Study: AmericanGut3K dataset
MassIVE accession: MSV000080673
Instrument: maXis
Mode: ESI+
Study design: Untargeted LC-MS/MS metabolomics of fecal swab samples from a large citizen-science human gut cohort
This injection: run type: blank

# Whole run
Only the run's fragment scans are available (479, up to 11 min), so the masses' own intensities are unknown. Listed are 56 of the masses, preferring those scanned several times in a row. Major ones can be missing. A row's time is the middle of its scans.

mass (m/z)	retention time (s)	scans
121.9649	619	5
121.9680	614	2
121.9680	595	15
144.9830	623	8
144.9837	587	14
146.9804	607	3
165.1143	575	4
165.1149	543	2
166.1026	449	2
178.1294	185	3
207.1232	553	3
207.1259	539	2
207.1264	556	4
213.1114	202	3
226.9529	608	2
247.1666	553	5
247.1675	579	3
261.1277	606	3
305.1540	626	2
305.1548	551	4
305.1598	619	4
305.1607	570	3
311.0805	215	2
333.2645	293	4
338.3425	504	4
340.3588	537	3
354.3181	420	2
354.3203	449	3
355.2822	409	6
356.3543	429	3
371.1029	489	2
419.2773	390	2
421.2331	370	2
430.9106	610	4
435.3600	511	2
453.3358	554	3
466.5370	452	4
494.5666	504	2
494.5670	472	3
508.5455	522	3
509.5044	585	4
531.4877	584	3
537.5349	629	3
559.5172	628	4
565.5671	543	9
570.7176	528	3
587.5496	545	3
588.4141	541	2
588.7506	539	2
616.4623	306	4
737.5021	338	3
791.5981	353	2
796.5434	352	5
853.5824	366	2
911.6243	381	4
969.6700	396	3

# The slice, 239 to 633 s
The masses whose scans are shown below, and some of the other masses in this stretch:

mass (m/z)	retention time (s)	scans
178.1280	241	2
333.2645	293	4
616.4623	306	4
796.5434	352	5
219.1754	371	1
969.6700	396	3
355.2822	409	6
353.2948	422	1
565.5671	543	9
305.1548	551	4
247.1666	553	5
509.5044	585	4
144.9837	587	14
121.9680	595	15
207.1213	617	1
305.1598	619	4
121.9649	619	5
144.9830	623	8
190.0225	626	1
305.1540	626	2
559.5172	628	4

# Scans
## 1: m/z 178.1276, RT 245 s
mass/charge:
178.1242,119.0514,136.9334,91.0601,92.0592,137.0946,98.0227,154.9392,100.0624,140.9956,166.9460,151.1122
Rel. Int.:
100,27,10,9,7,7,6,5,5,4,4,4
Unknown.

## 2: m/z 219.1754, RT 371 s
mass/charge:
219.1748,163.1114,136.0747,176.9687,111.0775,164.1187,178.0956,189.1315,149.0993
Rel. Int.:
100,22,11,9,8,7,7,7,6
Best ion formula, uncertain: C15H23O+. This scan alone may not settle the call.

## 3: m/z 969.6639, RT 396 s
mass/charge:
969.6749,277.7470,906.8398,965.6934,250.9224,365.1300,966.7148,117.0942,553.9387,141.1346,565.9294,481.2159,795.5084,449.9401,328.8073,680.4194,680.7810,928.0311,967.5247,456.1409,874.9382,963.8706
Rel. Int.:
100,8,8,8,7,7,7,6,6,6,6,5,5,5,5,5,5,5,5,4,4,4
Best ion formula, uncertain: C48H98NaO17+. This ion alone may not settle the call.

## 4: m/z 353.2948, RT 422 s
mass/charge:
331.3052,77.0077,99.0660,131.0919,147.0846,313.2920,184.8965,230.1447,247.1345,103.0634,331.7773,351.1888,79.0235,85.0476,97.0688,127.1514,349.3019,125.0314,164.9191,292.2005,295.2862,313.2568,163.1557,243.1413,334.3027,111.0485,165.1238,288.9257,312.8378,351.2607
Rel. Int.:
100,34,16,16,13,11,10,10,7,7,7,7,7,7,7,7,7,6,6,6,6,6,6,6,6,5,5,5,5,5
Small ions: 163.1557 C6H19N4O+, 99.0660 C3H7N4+.

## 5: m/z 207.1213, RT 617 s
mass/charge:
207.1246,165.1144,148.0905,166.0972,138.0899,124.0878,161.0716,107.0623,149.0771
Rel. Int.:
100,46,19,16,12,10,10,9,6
The ion is C10H15N4O+.

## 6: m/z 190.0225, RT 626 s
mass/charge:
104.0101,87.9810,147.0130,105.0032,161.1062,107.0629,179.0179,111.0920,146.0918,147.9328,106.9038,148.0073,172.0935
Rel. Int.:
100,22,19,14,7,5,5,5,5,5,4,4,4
No confident match or formula.

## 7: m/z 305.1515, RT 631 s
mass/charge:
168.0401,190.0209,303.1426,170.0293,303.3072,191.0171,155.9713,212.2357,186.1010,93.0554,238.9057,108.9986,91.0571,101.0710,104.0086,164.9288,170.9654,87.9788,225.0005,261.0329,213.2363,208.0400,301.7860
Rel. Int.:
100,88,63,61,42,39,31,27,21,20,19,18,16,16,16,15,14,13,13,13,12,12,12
Small ions: 101.0710 C4H9N2O+, 93.0554 C3H9O3+.

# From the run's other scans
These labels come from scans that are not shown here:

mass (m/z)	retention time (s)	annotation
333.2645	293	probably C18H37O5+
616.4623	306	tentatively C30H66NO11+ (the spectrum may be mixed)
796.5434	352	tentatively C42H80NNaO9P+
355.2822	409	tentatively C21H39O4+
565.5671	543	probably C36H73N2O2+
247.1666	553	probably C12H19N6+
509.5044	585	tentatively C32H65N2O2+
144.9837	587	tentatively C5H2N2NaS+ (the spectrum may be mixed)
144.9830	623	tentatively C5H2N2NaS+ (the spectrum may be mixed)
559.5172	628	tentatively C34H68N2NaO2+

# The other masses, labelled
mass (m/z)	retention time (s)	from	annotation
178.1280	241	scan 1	unknown
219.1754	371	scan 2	tentatively C15H23O+
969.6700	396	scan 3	tentatively C48H98NaO17+
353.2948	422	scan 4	unknown
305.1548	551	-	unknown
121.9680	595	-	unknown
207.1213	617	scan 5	probably C10H15N4O+
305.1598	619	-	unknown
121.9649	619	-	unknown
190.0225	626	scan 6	unknown
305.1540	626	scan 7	unknown